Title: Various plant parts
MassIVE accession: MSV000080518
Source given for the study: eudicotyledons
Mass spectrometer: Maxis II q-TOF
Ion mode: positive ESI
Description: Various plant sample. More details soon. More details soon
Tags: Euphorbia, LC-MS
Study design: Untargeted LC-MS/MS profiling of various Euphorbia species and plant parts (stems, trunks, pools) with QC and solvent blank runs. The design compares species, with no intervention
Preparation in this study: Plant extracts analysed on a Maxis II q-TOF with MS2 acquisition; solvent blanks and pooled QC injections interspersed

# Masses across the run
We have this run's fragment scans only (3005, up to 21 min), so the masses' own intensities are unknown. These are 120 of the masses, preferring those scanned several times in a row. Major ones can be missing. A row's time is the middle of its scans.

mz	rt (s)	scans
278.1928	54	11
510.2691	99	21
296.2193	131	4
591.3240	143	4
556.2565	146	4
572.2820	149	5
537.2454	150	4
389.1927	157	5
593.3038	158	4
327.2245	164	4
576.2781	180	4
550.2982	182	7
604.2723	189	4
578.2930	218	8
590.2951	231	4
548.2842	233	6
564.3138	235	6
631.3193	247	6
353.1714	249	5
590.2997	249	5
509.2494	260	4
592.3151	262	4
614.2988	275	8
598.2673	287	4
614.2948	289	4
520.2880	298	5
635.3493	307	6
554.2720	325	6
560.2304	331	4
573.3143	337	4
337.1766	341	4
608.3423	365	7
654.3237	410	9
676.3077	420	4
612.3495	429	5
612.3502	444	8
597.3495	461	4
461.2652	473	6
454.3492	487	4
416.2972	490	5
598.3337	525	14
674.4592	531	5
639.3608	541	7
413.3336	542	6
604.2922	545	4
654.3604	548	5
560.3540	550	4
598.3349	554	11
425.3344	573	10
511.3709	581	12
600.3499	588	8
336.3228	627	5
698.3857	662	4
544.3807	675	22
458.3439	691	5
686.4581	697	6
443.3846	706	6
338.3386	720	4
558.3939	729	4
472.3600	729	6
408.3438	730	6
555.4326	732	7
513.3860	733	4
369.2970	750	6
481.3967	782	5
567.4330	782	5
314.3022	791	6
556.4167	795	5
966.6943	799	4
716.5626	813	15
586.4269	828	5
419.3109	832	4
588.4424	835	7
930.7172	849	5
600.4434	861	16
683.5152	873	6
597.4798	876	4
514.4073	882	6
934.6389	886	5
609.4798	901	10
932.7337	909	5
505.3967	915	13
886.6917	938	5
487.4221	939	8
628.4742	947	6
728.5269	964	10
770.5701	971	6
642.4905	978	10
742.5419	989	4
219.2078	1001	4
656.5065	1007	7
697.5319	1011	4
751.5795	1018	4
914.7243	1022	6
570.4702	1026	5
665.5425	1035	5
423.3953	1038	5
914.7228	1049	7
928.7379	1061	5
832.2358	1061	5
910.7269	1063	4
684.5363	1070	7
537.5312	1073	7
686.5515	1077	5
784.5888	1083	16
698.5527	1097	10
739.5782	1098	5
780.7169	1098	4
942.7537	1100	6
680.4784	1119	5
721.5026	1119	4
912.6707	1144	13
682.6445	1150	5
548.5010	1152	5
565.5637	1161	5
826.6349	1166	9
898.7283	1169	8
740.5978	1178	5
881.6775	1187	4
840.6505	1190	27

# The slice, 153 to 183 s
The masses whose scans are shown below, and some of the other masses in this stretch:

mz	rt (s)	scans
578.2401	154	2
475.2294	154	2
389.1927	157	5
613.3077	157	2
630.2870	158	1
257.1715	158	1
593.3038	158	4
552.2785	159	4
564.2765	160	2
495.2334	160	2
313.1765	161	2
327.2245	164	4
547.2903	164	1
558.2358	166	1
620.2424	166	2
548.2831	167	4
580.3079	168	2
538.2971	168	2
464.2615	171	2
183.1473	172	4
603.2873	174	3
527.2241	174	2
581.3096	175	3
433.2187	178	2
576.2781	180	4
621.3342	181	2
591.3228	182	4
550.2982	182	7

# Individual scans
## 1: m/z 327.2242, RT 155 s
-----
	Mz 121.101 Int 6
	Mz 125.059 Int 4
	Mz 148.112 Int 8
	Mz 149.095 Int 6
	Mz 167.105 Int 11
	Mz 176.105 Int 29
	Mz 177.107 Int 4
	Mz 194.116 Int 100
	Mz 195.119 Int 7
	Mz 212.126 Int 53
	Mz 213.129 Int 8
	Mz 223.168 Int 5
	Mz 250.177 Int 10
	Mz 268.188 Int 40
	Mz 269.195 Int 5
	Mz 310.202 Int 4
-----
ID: Likely formula C17H27NO4 ([M+NH4]+, ion C17H31N2O4+).
Peaks:
- m/z 121.101 C9H13+
- m/z 148.112 C10H14N+
- m/z 149.095 C10H13O+
- m/z 167.105 C10H15O2+
- m/z 176.105 C11H14NO+
- m/z 194.116 C11H16NO2+
- m/z 212.126 C11H18NO3+
- m/z 223.168 C14H23O2+
- m/z 250.177 C15H24NO2+
- m/z 268.188 C15H26NO3+
- m/z 310.202 C17H28NO4+

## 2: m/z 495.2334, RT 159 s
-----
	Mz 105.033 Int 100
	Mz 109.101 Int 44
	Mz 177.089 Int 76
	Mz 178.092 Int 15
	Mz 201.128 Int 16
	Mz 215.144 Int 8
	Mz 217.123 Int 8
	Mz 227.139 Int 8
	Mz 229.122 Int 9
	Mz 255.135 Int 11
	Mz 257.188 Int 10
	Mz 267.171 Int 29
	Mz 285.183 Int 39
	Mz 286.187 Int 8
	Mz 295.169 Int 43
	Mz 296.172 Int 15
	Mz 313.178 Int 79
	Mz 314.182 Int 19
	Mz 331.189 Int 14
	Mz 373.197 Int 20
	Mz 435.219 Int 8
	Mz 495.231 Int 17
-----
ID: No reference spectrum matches. Ranked ion formulas (unconfirmed): C22H40O10P+, score 0.51; C24H35N2O9+, score 0.23; C27H36NaO7+, score 0.14. Top candidate: [M+H]+ of C22H39O10P. Assuming C22H40O10P+: fragment formulas: 373.197 C15H34O8P+, 257.188 C18H25O+, 229.122 C15H17O2+, 227.139 C9H24O4P+, 217.123 C14H17O2+, 215.144 C15H19O+, 201.128 C14H17O+, 177.089 C11H13O2+, 109.101 C8H13+, 105.033 C7H5O+.

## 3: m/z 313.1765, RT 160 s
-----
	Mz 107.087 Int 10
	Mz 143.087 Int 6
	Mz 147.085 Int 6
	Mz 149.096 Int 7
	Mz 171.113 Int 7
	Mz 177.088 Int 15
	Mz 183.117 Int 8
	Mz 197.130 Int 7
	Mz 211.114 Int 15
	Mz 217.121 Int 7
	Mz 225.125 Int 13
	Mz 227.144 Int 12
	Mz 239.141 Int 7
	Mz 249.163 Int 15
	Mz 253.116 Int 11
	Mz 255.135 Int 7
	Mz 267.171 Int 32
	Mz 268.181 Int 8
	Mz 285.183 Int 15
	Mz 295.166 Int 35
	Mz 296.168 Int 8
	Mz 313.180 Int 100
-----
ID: Ion formula C20H25O3+; adduct and structure open. Possibly formed in the source.
Peaks:
- m/z 107.087 C8H11+
- m/z 143.087 C11H11+
- m/z 149.096 C10H13O+
- m/z 183.117 C14H15+
- m/z 197.130 C15H17+
- m/z 217.121 C14H17O2+
- m/z 225.125 C16H17O+
- m/z 227.144 C16H19O+
- m/z 239.141 C17H19O+
- m/z 249.163 C19H21+
- m/z 255.135 C17H19O2+
- m/z 267.171 C19H23O+
- m/z 285.183 C19H25O2+
- m/z 295.166 C20H23O2+
- m/z 313.180 precursor

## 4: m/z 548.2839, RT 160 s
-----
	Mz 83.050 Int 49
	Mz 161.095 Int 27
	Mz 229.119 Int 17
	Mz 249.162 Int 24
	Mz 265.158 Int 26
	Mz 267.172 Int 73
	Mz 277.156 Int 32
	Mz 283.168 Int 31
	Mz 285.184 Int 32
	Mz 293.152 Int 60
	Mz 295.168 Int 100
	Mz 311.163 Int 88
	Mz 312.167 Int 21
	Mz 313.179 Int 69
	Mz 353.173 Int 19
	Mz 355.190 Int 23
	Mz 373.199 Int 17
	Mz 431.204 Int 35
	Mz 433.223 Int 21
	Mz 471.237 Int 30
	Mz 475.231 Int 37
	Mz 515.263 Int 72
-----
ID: Likely formula C29H38O9 ([M+NH4]+, ion C29H42NO9+).
Peaks:
- m/z 83.050 C5H7O+
- m/z 161.095 C11H13O+
- m/z 249.162 C19H21+
- m/z 265.158 C19H21O+
- m/z 267.172 C19H23O+
- m/z 277.156 C20H21O+
- m/z 283.168 C19H23O2+
- m/z 285.184 C19H25O2+
- m/z 293.152 C20H21O2+
- m/z 295.168 C20H23O2+
- m/z 311.163 C20H23O3+
- m/z 313.179 C20H25O3+
- m/z 353.173 C22H25O4+
- m/z 355.190 C22H27O4+
- m/z 373.199 C22H29O5+
- m/z 431.204 C24H31O7+
- m/z 433.223 C24H33O7+
- m/z 471.237 C27H35O7+
- m/z 475.231 C26H35O8+

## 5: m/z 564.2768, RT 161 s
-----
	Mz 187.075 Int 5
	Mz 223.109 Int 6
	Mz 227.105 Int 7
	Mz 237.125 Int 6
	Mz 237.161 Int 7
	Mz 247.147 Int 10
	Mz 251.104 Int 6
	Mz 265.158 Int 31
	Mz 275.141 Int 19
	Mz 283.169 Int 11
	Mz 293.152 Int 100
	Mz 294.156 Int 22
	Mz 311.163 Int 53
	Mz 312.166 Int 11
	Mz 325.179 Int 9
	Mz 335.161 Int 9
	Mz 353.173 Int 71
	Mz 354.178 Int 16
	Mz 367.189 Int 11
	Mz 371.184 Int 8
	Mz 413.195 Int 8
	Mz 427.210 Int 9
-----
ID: Likely formula C29H38O10 ([M+NH4]+, ion C29H42NO10+).
Peaks:
- m/z 187.075 C12H11O2+
- m/z 223.109 C16H15O+
- m/z 227.105 C15H15O2+
- m/z 237.125 C17H17O+
- m/z 237.161 C18H21+
- m/z 247.147 C19H19+
- m/z 251.104 C17H15O2+
- m/z 265.158 C19H21O+
- m/z 275.141 C20H19O+
- m/z 283.169 C19H23O2+
- m/z 293.152 C20H21O2+
- m/z 311.163 C20H23O3+
- m/z 325.179 C21H25O3+
- m/z 353.173 C22H25O4+
- m/z 367.189 C23H27O4+
- m/z 371.184 C22H27O5+
- m/z 413.195 C24H29O6+
- m/z 427.210 C25H31O6+

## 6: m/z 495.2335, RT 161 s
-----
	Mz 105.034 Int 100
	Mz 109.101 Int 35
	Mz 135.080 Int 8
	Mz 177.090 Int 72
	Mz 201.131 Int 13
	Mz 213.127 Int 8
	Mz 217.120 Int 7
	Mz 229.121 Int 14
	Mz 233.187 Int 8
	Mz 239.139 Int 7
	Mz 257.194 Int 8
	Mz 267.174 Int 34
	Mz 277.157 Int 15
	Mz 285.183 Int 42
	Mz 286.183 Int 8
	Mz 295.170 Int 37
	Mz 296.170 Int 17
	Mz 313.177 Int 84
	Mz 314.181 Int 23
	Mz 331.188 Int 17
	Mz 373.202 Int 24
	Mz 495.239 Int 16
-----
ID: Best ion formula, uncertain: C29H35O7+. Another ion of the same compound would help confirm this.
Peaks:
- m/z 105.034 C7H5O+
- m/z 109.101 C8H13+
- m/z 135.080 C9H11O+
- m/z 177.090 C11H13O2+
- m/z 213.127 C15H17O+
- m/z 217.120 C14H17O2+
- m/z 229.121 C15H17O2+
- m/z 233.187 C16H25O+
- m/z 267.174 C19H23O+
- m/z 277.157 C20H21O+
- m/z 285.183 C19H25O2+
- m/z 295.170 C20H23O2+
- m/z 313.177 C20H25O3+
- m/z 331.188 C20H27O4+
- m/z 373.202 C22H29O5+
- m/z 495.239 precursor

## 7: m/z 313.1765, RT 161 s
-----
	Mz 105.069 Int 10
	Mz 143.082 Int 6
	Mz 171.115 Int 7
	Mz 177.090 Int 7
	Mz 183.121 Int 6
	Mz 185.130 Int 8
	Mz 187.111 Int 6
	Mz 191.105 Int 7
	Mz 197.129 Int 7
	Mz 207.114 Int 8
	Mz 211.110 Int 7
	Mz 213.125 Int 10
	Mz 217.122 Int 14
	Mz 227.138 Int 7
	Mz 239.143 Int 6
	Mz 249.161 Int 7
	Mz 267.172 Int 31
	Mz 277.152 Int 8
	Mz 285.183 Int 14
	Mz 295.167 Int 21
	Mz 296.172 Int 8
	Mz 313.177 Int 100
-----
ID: Best ion formula, uncertain: C20H25O3+. A better scan would help confirm this.
Peaks:
- m/z 105.069 C8H9+
- m/z 171.115 C13H15+
- m/z 177.090 C11H13O2+
- m/z 185.130 C14H17+
- m/z 187.111 C13H15O+
- m/z 191.105 C12H15O2+
- m/z 207.114 C16H15+
- m/z 211.110 C15H15O+
- m/z 213.125 C15H17O+
- m/z 217.122 C14H17O2+
- m/z 239.143 C17H19O+
- m/z 249.161 C19H21+
- m/z 267.172 C19H23O+
- m/z 285.183 C19H25O2+
- m/z 295.167 C20H23O2+
- m/z 313.177 precursor

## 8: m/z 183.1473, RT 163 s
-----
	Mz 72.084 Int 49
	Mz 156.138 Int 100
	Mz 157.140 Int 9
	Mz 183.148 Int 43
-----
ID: Likely formula C10H18N2O ([M+H]+, ion C10H19N2O+).
Chance of each structure:
- N-(1-cyano-2-methylpropyl)-3-methylbutanamide, CC(C)CC(=O)NC(C#N)C(C)C as [M+H]+ (8%)
- Valrocemide, CCCC(CCC)C(=O)NCC(N)=O as [M+H-H2O]+ (4%)
- N-(1-cyano-2-methylpropyl)-2,2-dimethylpropanamide, CC(C)C(C#N)NC(=O)C(C)(C)C as [M+H]+ (4%)
- not listed (84%)
Peaks:
- m/z 156.138 C9H18NO+
- m/z 183.148 precursor

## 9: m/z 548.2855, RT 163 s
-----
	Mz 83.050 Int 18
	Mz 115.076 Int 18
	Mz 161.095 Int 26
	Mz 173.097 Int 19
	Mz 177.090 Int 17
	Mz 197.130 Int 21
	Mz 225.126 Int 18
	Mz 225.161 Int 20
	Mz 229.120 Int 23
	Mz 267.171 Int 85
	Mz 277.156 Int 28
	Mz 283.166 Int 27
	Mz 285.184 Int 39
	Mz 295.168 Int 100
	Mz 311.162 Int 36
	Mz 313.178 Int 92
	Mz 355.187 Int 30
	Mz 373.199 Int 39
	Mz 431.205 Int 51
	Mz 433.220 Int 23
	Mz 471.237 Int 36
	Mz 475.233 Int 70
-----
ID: Likely formula C29H38O9 ([M+NH4]+, ion C29H42NO9+). Likely class: Prenol lipids.
Peaks:
- m/z 83.050 C5H7O+
- m/z 115.076 C6H11O2+
- m/z 161.095 C11H13O+
- m/z 173.097 C12H13O+
- m/z 177.090 C11H13O2+
- m/z 197.130 C15H17+
- m/z 225.126 C16H17O+
- m/z 225.161 C17H21+
- m/z 229.120 C15H17O2+
- m/z 267.171 C19H23O+
- m/z 277.156 C20H21O+
- m/z 283.166 C19H23O2+
- m/z 285.184 C19H25O2+
- m/z 295.168 C20H23O2+
- m/z 311.162 C20H23O3+
- m/z 313.178 C20H25O3+
- m/z 355.187 C22H27O4+
- m/z 373.199 C22H29O5+
- m/z 431.205 C24H31O7+
- m/z 433.220 C24H33O7+
- m/z 471.237 C27H35O7+
- m/z 475.233 C26H35O8+

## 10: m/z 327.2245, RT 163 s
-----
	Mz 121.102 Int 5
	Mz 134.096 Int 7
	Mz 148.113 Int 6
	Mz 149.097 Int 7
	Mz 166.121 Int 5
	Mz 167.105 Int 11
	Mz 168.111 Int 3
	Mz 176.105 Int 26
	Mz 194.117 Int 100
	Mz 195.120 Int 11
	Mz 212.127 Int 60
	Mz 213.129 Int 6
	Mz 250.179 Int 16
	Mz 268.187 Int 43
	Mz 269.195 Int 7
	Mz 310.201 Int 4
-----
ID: Likely formula C17H27NO4 ([M+NH4]+, ion C17H31N2O4+).
Peaks:
- m/z 121.102 C9H13+
- m/z 134.096 C9H12N+
- m/z 148.113 C10H14N+
- m/z 149.097 C10H13O+
- m/z 166.121 C10H16NO+
- m/z 167.105 C10H15O2+
- m/z 176.105 C11H14NO+
- m/z 194.117 C11H16NO2+
- m/z 212.127 C11H18NO3+
- m/z 250.179 C15H24NO2+
- m/z 268.187 C15H26NO3+
- m/z 310.201 C17H28NO4+

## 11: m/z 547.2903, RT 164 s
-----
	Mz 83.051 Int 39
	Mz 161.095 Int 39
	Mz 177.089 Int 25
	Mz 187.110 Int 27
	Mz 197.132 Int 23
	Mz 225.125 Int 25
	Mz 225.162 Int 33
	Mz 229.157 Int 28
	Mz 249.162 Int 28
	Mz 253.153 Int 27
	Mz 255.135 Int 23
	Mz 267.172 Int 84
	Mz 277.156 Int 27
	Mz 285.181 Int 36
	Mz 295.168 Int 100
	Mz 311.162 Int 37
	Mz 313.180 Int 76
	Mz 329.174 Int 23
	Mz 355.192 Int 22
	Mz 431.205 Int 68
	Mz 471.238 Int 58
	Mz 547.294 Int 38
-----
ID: Best ion formula, uncertain: C30H43O9+.
Peaks:
- m/z 161.095 C11H13O+
- m/z 177.089 C11H13O2+
- m/z 187.110 C13H15O+
- m/z 197.132 C15H17+
- m/z 225.125 C16H17O+
- m/z 225.162 C17H21+
- m/z 229.157 C16H21O+
- m/z 249.162 C19H21+
- m/z 255.135 C17H19O2+
- m/z 267.172 C19H23O+
- m/z 277.156 C20H21O+
- m/z 285.181 C19H25O2+
- m/z 295.168 C20H23O2+
- m/z 311.162 C20H23O3+
- m/z 313.180 C20H25O3+
- m/z 329.174 C20H25O4+
- m/z 431.205 C24H31O7+
- m/z 471.238 C27H35O7+
- m/z 547.294 precursor

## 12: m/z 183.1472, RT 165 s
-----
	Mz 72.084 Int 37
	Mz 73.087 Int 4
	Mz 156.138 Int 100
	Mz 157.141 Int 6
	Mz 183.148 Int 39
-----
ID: Likely formula C10H18N2O ([M+H]+, ion C10H19N2O+).
Chance of each structure:
- N-(1-cyano-2-methylpropyl)-3-methylbutanamide, CC(C)CC(=O)NC(C#N)C(C)C as [M+H]+ (8%)
- Valrocemide, CCCC(CCC)C(=O)NCC(N)=O as [M+H-H2O]+ (4%)
- N-(1-cyano-2-methylpropyl)-2,2-dimethylpropanamide, CC(C)C(C#N)NC(=O)C(C)(C)C as [M+H]+ (4%)
- not listed (84%)
Peaks:
- m/z 156.138 C9H18NO+
- m/z 183.148 precursor

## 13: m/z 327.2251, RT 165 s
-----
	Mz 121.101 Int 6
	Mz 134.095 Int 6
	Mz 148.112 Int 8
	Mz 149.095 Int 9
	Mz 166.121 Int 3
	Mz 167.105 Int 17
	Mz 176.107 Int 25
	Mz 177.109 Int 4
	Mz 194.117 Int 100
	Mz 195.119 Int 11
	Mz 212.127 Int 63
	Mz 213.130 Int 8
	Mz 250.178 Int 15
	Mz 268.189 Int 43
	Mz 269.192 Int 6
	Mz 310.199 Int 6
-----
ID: Likely formula C17H27NO4 ([M+NH4]+, ion C17H31N2O4+).
Peaks:
- m/z 121.101 C9H13+
- m/z 134.095 C9H12N+
- m/z 148.112 C10H14N+
- m/z 149.095 C10H13O+
- m/z 167.105 C10H15O2+
- m/z 176.107 C11H14NO+
- m/z 194.117 C11H16NO2+
- m/z 212.127 C11H18NO3+
- m/z 250.178 C15H24NO2+
- m/z 268.189 C15H26NO3+
- m/z 310.199 C17H28NO4+

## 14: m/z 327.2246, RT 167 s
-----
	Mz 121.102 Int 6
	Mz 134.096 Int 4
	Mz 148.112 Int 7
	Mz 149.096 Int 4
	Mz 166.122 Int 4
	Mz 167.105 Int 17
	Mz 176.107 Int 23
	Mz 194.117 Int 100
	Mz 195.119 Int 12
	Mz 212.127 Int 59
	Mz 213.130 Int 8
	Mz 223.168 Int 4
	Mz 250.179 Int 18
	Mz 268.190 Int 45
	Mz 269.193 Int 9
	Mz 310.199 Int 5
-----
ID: Likely formula C17H27NO4 ([M+NH4]+, ion C17H31N2O4+).
Peaks:
- m/z 121.102 C9H13+
- m/z 134.096 C9H12N+
- m/z 148.112 C10H14N+
- m/z 167.105 C10H15O2+
- m/z 176.107 C11H14NO+
- m/z 194.117 C11H16NO2+
- m/z 212.127 C11H18NO3+
- m/z 223.168 C14H23O2+
- m/z 250.179 C15H24NO2+
- m/z 268.190 C15H26NO3+
- m/z 310.199 C17H28NO4+

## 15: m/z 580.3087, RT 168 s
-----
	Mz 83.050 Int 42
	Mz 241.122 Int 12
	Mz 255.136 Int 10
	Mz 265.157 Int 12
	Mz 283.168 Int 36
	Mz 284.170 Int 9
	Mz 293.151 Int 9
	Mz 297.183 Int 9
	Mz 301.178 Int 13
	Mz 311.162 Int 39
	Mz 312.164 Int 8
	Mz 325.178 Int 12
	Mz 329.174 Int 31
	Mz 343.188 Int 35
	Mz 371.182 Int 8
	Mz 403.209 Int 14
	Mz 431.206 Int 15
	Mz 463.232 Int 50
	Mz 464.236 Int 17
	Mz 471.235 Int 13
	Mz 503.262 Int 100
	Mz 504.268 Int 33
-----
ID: Likely formula C30H42O10 ([M+NH4]+, ion C30H46NO10+). Likely class: Prenol lipids.
Peaks:
- m/z 83.050 C5H7O+
- m/z 241.122 C16H17O2+
- m/z 255.136 C17H19O2+
- m/z 265.157 C19H21O+
- m/z 283.168 C19H23O2+
- m/z 293.151 C20H21O2+
- m/z 297.183 C20H25O2+
- m/z 301.178 C19H25O3+
- m/z 311.162 C20H23O3+
- m/z 325.178 C21H25O3+
- m/z 329.174 C20H25O4+
- m/z 343.188 C21H27O4+
- m/z 371.182 C22H27O5+
- m/z 403.209 C23H31O6+
- m/z 431.206 C24H31O7+
- m/z 463.232 C25H35O8+
- m/z 471.235 C27H35O7+
- m/z 503.262 C28H39O8+

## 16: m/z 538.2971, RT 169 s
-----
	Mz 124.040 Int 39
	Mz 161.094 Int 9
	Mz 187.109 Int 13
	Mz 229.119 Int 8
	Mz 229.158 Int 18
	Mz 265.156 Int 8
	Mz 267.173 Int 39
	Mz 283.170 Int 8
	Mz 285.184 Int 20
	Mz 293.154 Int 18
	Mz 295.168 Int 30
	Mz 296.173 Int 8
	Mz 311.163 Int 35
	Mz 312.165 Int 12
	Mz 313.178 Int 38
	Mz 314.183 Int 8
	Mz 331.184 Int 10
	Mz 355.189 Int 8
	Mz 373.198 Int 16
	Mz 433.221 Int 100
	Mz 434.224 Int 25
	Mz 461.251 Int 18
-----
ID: Ion formula C28H44NO9+; adduct and structure open.
Peaks:
- m/z 187.109 C13H15O+
- m/z 229.119 C15H17O2+
- m/z 229.158 C16H21O+
- m/z 265.156 C19H21O+
- m/z 267.173 C19H23O+
- m/z 283.170 C19H23O2+
- m/z 285.184 C19H25O2+
- m/z 293.154 C20H21O2+
- m/z 295.168 C20H23O2+
- m/z 313.178 C20H25O3+
- m/z 373.198 C22H29O5+
- m/z 433.221 C24H33O7+
- m/z 461.251 C26H37O7+

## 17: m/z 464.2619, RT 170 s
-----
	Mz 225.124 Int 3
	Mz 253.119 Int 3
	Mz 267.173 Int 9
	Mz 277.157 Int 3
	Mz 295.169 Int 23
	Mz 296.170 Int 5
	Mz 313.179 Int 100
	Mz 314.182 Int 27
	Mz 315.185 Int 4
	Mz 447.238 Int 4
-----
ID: Likely formula C25H34O7 ([M+NH4]+, ion C25H38NO7+). Likely class: Prenol lipids.
Peaks:
- m/z 267.173 C19H23O+
- m/z 313.179 C20H25O3+

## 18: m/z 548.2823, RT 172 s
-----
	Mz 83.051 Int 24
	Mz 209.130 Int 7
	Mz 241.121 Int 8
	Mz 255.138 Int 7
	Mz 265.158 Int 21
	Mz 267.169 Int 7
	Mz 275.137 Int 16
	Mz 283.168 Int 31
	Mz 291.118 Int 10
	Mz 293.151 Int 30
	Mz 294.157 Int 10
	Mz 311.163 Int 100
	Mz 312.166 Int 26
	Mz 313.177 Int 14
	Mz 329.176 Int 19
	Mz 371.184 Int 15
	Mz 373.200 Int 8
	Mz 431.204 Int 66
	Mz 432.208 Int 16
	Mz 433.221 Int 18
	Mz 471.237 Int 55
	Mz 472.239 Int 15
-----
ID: Likely formula C29H38O9 ([M+NH4]+, ion C29H42NO9+).
Chance of each structure for C29H38O9 [M+NH4]+:
- CC=C(C)C(=O)OC1C(OC(C)=O)C(C)=CC23OC2(CC(C)C3=O)C(=O)C(C)C(OC(C)=O)C2C1C2(C)C (14%)
- not listed (86%)
Peaks:
- m/z 83.051 C5H7O+
- m/z 209.130 C16H17+
- m/z 241.121 C16H17O2+
- m/z 255.138 C17H19O2+
- m/z 265.158 C19H21O+
- m/z 283.168 C19H23O2+
- m/z 291.118 C23H15+
- m/z 293.151 C20H21O2+
- m/z 311.163 C20H23O3+
- m/z 313.177 C20H25O3+
- m/z 329.176 C20H25O4+
- m/z 371.184 C22H27O5+
- m/z 373.200 C22H29O5+
- m/z 431.204 C24H31O7+
- m/z 433.221 C24H33O7+
- m/z 471.237 C27H35O7+

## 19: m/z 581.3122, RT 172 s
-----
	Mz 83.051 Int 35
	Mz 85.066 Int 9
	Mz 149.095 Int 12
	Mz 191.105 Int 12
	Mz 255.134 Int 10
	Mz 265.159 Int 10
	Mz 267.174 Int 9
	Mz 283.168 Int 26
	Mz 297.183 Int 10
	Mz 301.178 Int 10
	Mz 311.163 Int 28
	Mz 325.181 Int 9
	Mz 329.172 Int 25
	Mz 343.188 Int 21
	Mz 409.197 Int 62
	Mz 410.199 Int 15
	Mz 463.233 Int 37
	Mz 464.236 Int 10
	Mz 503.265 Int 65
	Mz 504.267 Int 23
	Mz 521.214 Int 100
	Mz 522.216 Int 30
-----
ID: Best ion formula, uncertain: C30H46NO10+. The selected precursor is its M+1 isotope peak.

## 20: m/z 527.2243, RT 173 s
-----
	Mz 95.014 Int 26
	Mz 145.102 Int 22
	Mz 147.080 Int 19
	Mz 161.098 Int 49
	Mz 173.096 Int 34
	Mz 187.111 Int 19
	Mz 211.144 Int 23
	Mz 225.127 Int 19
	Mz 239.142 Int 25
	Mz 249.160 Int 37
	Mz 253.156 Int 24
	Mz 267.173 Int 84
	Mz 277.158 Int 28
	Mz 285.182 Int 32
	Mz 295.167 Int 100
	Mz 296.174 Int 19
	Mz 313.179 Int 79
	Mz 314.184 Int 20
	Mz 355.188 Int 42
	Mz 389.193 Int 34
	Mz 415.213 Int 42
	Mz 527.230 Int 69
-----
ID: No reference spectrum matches. Ranked ion formulas (unconfirmed): C27H36NaO9+, score 0.12.

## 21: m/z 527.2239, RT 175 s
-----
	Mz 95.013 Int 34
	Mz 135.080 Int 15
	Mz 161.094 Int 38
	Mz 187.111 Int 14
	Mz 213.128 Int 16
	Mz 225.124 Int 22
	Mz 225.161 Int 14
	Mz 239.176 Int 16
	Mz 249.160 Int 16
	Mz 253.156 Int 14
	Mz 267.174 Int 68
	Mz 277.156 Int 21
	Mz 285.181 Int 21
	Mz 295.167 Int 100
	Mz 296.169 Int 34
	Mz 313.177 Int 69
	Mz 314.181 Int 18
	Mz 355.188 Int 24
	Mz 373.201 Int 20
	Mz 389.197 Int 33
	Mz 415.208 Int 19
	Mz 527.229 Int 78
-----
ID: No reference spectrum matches. Ranked ion formulas (unconfirmed): C22H40O12P+, score 0.15.

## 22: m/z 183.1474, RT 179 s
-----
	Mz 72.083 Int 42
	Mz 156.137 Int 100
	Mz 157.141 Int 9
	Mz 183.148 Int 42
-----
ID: Likely formula C10H18N2O ([M+H]+, ion C10H19N2O+).
Chance of each structure:
- N-(1-cyano-2-methylpropyl)-3-methylbutanamide, CC(C)CC(=O)NC(C#N)C(C)C as [M+H]+ (8%)
- Valrocemide, CCCC(CCC)C(=O)NCC(N)=O as [M+H-H2O]+ (4%)
- N-(1-cyano-2-methylpropyl)-2,2-dimethylpropanamide, CC(C)C(C#N)NC(=O)C(C)(C)C as [M+H]+ (4%)
- not listed (84%)
Peaks:
- m/z 156.137 C9H18NO+
- m/z 183.148 precursor

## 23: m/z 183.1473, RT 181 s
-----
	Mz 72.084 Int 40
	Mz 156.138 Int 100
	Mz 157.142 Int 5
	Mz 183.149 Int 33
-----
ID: Likely formula C10H18N2O ([M+H]+, ion C10H19N2O+).
Chance of each structure:
- N-(1-cyano-2-methylpropyl)-3-methylbutanamide, CC(C)CC(=O)NC(C#N)C(C)C as [M+H]+ (8%)
- Valrocemide, CCCC(CCC)C(=O)NCC(N)=O as [M+H-H2O]+ (4%)
- N-(1-cyano-2-methylpropyl)-2,2-dimethylpropanamide, CC(C)C(C#N)NC(=O)C(C)(C)C as [M+H]+ (4%)
- not listed (84%)
Peaks:
- m/z 156.138 C9H18NO+
- m/z 183.149 precursor

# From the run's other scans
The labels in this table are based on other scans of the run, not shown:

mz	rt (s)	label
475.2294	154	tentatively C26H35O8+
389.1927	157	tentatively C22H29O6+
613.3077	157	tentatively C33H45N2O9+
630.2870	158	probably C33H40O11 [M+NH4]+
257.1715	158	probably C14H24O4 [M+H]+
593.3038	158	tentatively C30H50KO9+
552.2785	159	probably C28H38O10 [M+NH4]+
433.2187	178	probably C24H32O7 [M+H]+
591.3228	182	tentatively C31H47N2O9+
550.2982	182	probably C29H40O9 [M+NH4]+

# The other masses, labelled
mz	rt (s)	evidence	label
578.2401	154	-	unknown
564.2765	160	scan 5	probably C29H38O10 [M+NH4]+
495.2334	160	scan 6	tentatively C29H35O7+
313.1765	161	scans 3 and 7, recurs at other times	probably C20H25O3+ (perhaps background, or a peak's tail)
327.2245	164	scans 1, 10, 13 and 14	probably C17H27NO4 [M+NH4]+
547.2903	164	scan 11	tentatively C30H43O9+
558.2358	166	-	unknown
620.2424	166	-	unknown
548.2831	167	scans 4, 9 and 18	probably C29H38O9 [M+NH4]+
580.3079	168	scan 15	probably C30H42O10 [M+NH4]+
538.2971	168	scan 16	C28H44NO9+
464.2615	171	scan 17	probably C25H34O7 [M+NH4]+
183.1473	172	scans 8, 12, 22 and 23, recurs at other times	probably C10H18N2O [M+H]+ (perhaps background, or a peak's tail)
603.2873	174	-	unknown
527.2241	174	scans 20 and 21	unknown
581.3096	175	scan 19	perhaps an isotope peak of C30H46NO10+
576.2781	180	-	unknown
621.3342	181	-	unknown